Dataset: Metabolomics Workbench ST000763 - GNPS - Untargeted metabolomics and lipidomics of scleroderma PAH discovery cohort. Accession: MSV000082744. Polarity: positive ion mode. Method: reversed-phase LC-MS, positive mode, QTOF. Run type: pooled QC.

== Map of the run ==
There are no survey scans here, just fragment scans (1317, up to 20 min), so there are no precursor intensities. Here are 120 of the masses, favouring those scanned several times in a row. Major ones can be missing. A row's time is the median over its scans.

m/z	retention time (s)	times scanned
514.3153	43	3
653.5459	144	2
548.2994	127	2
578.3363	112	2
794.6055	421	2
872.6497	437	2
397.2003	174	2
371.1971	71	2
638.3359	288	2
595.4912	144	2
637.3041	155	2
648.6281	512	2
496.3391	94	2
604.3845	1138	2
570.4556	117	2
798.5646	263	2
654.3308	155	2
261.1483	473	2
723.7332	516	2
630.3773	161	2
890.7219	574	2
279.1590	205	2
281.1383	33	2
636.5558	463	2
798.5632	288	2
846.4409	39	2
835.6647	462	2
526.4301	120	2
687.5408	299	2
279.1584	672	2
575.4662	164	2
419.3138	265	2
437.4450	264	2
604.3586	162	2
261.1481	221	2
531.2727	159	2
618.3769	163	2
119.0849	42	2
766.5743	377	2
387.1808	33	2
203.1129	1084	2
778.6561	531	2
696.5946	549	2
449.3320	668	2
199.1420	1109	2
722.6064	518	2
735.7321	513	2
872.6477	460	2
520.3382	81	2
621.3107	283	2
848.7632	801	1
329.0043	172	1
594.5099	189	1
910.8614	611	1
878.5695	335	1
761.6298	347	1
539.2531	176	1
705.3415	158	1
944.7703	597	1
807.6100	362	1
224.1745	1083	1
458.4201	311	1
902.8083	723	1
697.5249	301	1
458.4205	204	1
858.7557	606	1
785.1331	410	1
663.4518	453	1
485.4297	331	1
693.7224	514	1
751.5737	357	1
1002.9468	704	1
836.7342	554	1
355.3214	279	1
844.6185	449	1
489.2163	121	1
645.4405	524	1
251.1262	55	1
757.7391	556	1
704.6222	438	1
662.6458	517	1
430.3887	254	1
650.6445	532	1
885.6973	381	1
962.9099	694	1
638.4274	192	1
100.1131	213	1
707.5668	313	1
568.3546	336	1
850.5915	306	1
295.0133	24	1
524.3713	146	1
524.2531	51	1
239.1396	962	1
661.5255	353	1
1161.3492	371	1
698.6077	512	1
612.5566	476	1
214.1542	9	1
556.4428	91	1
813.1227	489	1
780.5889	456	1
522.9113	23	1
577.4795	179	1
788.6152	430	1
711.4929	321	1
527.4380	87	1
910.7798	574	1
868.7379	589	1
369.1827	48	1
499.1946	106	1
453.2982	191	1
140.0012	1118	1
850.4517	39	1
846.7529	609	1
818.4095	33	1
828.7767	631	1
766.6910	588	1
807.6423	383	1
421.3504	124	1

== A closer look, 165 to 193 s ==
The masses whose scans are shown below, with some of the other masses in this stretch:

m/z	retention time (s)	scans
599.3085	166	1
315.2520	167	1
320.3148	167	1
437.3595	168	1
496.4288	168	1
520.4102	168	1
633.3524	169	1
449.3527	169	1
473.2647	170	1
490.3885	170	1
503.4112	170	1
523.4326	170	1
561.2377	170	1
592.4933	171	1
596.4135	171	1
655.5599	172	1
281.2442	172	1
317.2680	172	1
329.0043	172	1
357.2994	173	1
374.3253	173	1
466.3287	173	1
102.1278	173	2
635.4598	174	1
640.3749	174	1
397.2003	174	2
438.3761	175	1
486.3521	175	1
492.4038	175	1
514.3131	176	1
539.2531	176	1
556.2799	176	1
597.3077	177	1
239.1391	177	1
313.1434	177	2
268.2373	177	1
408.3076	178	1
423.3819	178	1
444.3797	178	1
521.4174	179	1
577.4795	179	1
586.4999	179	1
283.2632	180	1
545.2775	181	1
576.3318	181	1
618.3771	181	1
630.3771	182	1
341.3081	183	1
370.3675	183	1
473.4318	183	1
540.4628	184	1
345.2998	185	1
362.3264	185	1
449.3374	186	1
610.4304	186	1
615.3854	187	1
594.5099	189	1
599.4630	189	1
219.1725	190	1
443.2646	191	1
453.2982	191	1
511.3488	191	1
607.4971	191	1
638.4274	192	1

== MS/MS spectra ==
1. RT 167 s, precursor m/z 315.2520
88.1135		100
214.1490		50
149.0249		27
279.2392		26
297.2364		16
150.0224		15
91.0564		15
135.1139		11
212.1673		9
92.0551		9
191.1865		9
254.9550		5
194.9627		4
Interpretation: Best ion formula, uncertain: C18H35O4+. This spectrum alone may not be enough to confirm it.

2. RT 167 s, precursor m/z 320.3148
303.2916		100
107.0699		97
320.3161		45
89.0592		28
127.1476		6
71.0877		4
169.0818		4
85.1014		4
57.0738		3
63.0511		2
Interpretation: [M+NH4]+ of C18H38O3; a weak lead is 2-(2-tetradecoxyethoxy)ethanol, CCCCCCCCCCCCCCOCCOCCO or something close to it. (p = 0.62).
Peak assignments: m/z 320.3161 C18H42NO3+ (precursor); m/z 303.2916 C18H39O3+ (NH3 lost); m/z 127.1476 C9H19+; m/z 107.0699 C4H11O3+

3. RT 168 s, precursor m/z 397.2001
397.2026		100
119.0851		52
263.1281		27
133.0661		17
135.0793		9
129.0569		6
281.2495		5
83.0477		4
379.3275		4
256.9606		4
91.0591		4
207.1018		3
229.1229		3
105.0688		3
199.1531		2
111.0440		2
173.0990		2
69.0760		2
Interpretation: Composition C24H29O5+; not identified further. A better scan would help confirm this. (p = 0.94).
Structure candidates for C24H30O6 [M+H-H2O]+, most likely first: Dimethyldibenzylidene sorbitol, Cc1ccc(C2OC3COC(c4ccc(C)c(C)c4)OC3C(C(O)CO)O2)cc1C: 0.17; Cc1ccc(C)c(C2OC3COC(c4cc(C)ccc4C)OC3C(C(O)CO)O2)c1: 0.06; none of these: 0.77
Peak assignments: m/z 397.2026 C24H29O5+ (precursor); m/z 263.1281 C15H19O4+; m/z 229.1229 C15H17O2+; m/z 207.1018 C12H15O3+; m/z 119.0851 C9H11+; m/z 111.0440 C6H7O2+

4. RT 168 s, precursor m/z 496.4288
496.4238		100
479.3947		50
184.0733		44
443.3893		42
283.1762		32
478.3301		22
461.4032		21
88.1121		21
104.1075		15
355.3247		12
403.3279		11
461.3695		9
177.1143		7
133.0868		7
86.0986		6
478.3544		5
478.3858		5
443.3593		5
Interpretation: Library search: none. No formula scored well. By mass alone: 133.0868 C6H13O3+, 104.1075 C5H14NO+, 88.1121 C5H14N+. Often a marker: 104.1075 (choline); isomers are possible.

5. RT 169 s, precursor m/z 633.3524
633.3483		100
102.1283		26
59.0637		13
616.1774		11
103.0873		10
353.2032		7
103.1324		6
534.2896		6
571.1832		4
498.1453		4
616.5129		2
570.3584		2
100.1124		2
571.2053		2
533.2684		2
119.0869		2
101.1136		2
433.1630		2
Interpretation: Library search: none. No formula scored well. By mass alone: 103.0873 C4H11N2O+, 102.1283 C6H16N+, 100.1124 C6H14N+.

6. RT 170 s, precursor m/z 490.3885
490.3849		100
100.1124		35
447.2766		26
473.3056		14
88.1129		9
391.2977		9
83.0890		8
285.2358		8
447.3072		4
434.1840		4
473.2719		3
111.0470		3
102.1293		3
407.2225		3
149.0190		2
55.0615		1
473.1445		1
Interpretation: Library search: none. No formula scored well. By mass alone: 100.1124 C6H14N+, 88.1129 C5H14N+.

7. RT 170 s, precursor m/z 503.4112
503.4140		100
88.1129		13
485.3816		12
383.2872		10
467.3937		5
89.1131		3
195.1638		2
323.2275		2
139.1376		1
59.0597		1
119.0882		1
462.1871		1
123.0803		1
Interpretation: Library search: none. No formula scored well. By mass alone: 88.1129 C5H14N+, 59.0597 C2H7N2+.

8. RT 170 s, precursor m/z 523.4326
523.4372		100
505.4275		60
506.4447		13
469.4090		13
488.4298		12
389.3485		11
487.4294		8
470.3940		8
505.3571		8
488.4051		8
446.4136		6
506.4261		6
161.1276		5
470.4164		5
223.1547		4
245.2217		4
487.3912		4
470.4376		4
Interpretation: Best ion formula, uncertain: C32H59O5+. A better scan would help confirm this. (p = 0.69).
Peak assignments: m/z 523.4372 C32H59O5+ (precursor); m/z 505.4275 C32H57O4+ (H2O lost); m/z 446.4136 C30H54O2+•; m/z 223.1547 C10H23O5+

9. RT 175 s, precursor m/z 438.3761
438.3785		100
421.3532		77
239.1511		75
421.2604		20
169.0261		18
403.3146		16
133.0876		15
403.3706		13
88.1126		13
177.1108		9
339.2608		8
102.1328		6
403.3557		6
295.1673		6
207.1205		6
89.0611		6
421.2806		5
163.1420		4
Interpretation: Best ion formula, uncertain: C23H52NO6+. A better scan would help confirm this.

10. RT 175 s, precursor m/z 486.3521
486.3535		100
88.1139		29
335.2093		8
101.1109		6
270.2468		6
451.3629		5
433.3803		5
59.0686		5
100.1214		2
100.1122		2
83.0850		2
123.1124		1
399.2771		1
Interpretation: Best ion formula, uncertain: C28H49NNaO4+. This ion alone may not settle the call.

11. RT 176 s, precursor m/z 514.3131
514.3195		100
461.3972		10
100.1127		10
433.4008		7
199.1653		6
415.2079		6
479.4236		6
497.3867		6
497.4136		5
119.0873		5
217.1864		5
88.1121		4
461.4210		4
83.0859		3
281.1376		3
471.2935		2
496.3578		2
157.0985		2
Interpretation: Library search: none. No formula scored well. By mass alone: 100.1127 C6H14N+, 88.1121 C5H14N+, 83.0859 C6H11+.

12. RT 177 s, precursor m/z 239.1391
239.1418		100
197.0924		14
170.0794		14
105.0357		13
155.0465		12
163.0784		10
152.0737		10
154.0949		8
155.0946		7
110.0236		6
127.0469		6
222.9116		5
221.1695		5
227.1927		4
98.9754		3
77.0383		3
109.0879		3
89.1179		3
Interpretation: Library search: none. No formula scored well. Neutral losses: C3H6 to 197.0924. By mass alone: 110.0236 C5H4NO2+, 77.0383 C6H5+.

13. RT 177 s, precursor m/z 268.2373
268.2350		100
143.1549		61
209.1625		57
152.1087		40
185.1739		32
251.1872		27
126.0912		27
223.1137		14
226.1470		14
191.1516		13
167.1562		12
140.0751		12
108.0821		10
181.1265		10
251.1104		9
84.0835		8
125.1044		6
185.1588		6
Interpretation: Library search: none. No formula scored well. By mass alone: 143.1549 C8H19N2+.

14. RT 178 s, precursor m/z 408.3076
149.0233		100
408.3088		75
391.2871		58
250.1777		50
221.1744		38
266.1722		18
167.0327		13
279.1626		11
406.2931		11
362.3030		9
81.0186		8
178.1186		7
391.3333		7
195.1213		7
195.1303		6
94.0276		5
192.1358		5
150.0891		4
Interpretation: C24H42NO4+; most likely C24H38O4 as [M+NH4]+. No structure assigned. (p = 0.84). Likely class: Benzene and substituted derivatives.
Peak assignments: m/z 408.3088 C24H42NO4+ (precursor); m/z 391.2871 C24H39O4+ (NH3 lost); m/z 221.1744 C11H25O4+; m/z 149.0233 C8H5O3+

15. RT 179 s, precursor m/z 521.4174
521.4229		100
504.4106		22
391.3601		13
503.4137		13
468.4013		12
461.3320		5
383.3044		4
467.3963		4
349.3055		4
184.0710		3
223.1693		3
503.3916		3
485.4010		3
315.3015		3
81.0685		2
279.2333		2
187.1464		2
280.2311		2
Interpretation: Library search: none. No formula scored well.

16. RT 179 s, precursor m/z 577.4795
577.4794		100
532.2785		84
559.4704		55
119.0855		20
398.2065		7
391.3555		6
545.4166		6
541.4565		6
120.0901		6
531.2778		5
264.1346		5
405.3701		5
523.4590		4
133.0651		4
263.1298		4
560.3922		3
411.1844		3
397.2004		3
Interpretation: Best ion formula, uncertain: C36H65O5+. A better scan would help confirm this.

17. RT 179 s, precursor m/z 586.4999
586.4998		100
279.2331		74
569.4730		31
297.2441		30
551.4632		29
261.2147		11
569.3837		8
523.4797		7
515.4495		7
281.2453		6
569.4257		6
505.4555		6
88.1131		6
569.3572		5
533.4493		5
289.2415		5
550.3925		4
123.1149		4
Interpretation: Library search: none. No formula scored well. Neutral losses: NH3 to 569.4730, H2O + NH3 to 551.4632. By mass alone: 88.1131 C5H14N+.

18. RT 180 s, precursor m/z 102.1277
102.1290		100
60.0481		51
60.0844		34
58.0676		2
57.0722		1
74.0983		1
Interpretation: Best ion formula, uncertain: C6H16N+.

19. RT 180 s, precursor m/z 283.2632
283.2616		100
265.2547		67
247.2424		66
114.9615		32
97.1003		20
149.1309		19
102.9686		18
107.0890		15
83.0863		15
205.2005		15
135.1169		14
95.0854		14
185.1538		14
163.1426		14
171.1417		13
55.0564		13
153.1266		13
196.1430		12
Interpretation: Composition C18H35O2+; not identified further.

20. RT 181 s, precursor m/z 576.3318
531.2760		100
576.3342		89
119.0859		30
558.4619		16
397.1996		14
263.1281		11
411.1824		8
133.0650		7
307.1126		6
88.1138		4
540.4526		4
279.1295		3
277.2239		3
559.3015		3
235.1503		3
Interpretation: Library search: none. No formula scored well. Neutral losses: C2H7N to 531.2760. By mass alone: 119.0859 C9H11+.

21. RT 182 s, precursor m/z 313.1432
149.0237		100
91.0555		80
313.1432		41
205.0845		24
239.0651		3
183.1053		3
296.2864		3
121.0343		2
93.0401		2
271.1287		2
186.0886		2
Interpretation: Composition C19H21O4+; not identified further. A better scan would help confirm this.

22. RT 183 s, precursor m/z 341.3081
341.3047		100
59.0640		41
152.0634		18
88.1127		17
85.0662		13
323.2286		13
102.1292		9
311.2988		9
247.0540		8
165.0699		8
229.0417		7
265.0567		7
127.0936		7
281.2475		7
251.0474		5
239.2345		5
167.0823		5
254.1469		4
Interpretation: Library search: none. No formula scored well. Neutral losses: CH2O to 311.2988. By mass alone: 88.1127 C5H14N+.

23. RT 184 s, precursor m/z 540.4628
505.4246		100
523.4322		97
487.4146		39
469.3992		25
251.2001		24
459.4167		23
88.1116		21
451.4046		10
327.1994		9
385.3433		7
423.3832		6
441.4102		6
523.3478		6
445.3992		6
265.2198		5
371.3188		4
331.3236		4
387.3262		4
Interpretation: Best ion formula, uncertain: C32H62NO5+. (p = 0.73).
Peak assignments: m/z 505.4246 C32H57O4+ (H2O + NH3 lost); m/z 487.4146 C32H55O3+ (2 H2O + NH3 lost); m/z 441.4102 C31H53O+; m/z 423.3832 C27H51O3+; m/z 251.2001 C16H27O2+

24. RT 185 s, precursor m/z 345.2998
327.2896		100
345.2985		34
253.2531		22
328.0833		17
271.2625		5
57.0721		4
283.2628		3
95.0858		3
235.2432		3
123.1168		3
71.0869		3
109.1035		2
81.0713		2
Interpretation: A weak lead: MG 17:0, C20H40O4, [M+H]+. (p = 0.62).
Peak assignments: m/z 345.2985 C20H41O4+ (precursor); m/z 327.2896 C20H39O3+ (H2O lost); m/z 271.2625 C17H35O2+ (C3H6O2 lost); m/z 253.2531 C17H33O+ (C3H8O3 lost)

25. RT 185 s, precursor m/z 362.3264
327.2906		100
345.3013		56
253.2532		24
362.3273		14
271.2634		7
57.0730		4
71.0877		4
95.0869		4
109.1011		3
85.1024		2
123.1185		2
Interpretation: Elutes with scan 24, and the two masses fit one molecule, C20H40O4, as [M+H]+ there and [M+NH4]+ here. Likely the lipid MG 17:0 (C20H40O4, [M+NH4]+). (p = 0.83).
Peak assignments: m/z 362.3273 C20H44NO4+ (precursor); m/z 345.3013 C20H41O4+ (NH3 lost); m/z 327.2906 C20H39O3+ (H2O + NH3 lost); m/z 271.2634 C17H35O2+ (C3H9NO2 lost); m/z 253.2532 C17H33O+

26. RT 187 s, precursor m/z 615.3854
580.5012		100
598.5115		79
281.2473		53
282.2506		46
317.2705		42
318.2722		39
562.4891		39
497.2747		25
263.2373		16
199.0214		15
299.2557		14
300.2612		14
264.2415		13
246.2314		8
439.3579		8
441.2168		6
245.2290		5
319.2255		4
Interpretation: Composition C34H56NaO8+; not identified further. This ion alone may not settle the call.

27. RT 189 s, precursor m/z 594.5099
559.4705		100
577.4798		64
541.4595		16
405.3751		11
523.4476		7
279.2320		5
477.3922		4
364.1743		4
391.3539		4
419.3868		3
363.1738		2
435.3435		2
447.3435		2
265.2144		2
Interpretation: C36H68NO5+; most likely C36H64O5 as [M+NH4]+. No structure assigned. (p = 0.88).
Peak assignments: m/z 577.4798 C36H65O5+ (NH3 lost); m/z 559.4705 C36H63O4+ (H2O + NH3 lost); m/z 541.4595 C36H61O3+ (2 H2O + NH3 lost); m/z 477.3922 C30H53O4+; m/z 405.3751 C27H49O2+; m/z 279.2320 C18H31O2+

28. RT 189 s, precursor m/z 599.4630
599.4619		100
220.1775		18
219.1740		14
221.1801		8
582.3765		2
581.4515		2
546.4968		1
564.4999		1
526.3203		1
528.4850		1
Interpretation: Comes out with scan 27, and the two masses fit one molecule, C36H64O5, as [M+NH4]+ there and [M+Na]+ here. The ion is then C36H64NaO5+.

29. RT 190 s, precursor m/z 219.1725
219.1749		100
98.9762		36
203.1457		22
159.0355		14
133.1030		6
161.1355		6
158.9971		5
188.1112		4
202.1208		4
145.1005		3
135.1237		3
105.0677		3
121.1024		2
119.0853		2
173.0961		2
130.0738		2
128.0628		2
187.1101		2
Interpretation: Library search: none. No formula scored well. By mass alone: 119.0853 C9H11+.

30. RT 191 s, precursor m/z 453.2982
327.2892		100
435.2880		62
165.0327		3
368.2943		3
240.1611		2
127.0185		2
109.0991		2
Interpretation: C22H46O7P+; most likely C22H45O7P as [M+H]+. No structure assigned. (p = 0.83).
Structure candidates for C22H45O7P [M+H]+, most likely first: CCCCCCCCCCCCCCCCC(=O)OCC(O)COP(=O)(OC)OC (in silico): 0.15; none of these: 0.85
Peak assignments: m/z 435.2880 C22H44O6P+ (H2O lost); m/z 327.2892 C20H39O3+

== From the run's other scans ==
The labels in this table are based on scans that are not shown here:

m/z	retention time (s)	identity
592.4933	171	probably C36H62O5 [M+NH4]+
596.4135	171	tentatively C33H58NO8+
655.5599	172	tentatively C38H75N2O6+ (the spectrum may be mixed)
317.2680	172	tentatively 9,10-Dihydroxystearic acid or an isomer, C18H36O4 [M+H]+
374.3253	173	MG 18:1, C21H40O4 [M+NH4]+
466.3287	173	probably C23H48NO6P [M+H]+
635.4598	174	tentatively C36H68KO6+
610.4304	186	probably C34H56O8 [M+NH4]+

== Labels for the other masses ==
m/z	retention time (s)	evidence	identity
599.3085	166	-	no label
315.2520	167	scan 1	tentatively C18H35O4+
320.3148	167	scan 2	tentatively 2-(2-tetradecoxyethoxy)ethanol or an isomer, C18H38O3 [M+NH4]+, usually a lab contaminant
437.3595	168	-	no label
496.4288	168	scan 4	no label
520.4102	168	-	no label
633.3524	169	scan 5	no label
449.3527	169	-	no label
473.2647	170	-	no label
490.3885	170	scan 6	no label
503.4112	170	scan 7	no label
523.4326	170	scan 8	tentatively C32H59O5+
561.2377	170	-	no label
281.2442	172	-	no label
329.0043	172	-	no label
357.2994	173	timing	probably [M+H]+ of the molecule that gives 374.3253 (MG 18:1)
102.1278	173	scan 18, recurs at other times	tentatively C6H16N+ (perhaps background, or a peak's tail)
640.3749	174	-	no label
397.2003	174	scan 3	probably C24H29O5+
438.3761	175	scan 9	tentatively C23H52NO6+
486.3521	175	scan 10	tentatively C28H49NNaO4+
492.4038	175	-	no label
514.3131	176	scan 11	no label
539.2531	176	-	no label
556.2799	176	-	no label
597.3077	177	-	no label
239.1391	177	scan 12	no label
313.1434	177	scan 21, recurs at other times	probably C19H21O4+ (perhaps background, or a peak's tail)
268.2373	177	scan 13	no label
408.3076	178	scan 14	probably C24H38O4 [M+NH4]+
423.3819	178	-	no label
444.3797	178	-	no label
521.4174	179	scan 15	no label
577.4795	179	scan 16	tentatively C36H65O5+
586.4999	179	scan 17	no label
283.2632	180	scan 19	probably C18H35O2+
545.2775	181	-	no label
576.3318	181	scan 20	no label
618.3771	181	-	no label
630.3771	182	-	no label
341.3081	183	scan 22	no label
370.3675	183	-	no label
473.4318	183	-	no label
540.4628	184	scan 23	tentatively C32H62NO5+
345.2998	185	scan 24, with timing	probably [M+H]+ of the molecule that gives 362.3264 (likely MG 17:0)
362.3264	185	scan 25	likely MG 17:0, C20H40O4 [M+NH4]+
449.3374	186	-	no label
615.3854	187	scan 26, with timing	probably [M+Na]+ of the molecule that gives 610.4304 (C34H56O8)
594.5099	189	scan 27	probably C36H64O5 [M+NH4]+
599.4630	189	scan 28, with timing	probably [M+Na]+ of the molecule that gives 594.5099 (C36H64O5)
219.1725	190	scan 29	no label
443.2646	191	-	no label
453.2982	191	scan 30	probably C22H45O7P [M+H]+
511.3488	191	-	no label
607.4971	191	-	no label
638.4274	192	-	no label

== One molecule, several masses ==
- At 173 s, 2 masses probably come from one molecule, MG 18:1 (C21H40O4): 374.3253 [M+NH4]+ and 357.2994 [M+H]+.
- At 185 s, 2 masses probably come from one molecule, likely MG 17:0 (C20H40O4): 362.3264 [M+NH4]+ and 345.2998 [M+H]+.
- At 186 s, 2 masses probably come from one molecule, C34H56O8: 610.4304 [M+NH4]+ and 615.3854 [M+Na]+.
- At 189 s, 2 masses probably come from one molecule, C36H64O5: 594.5099 [M+NH4]+ and 599.4630 [M+Na]+.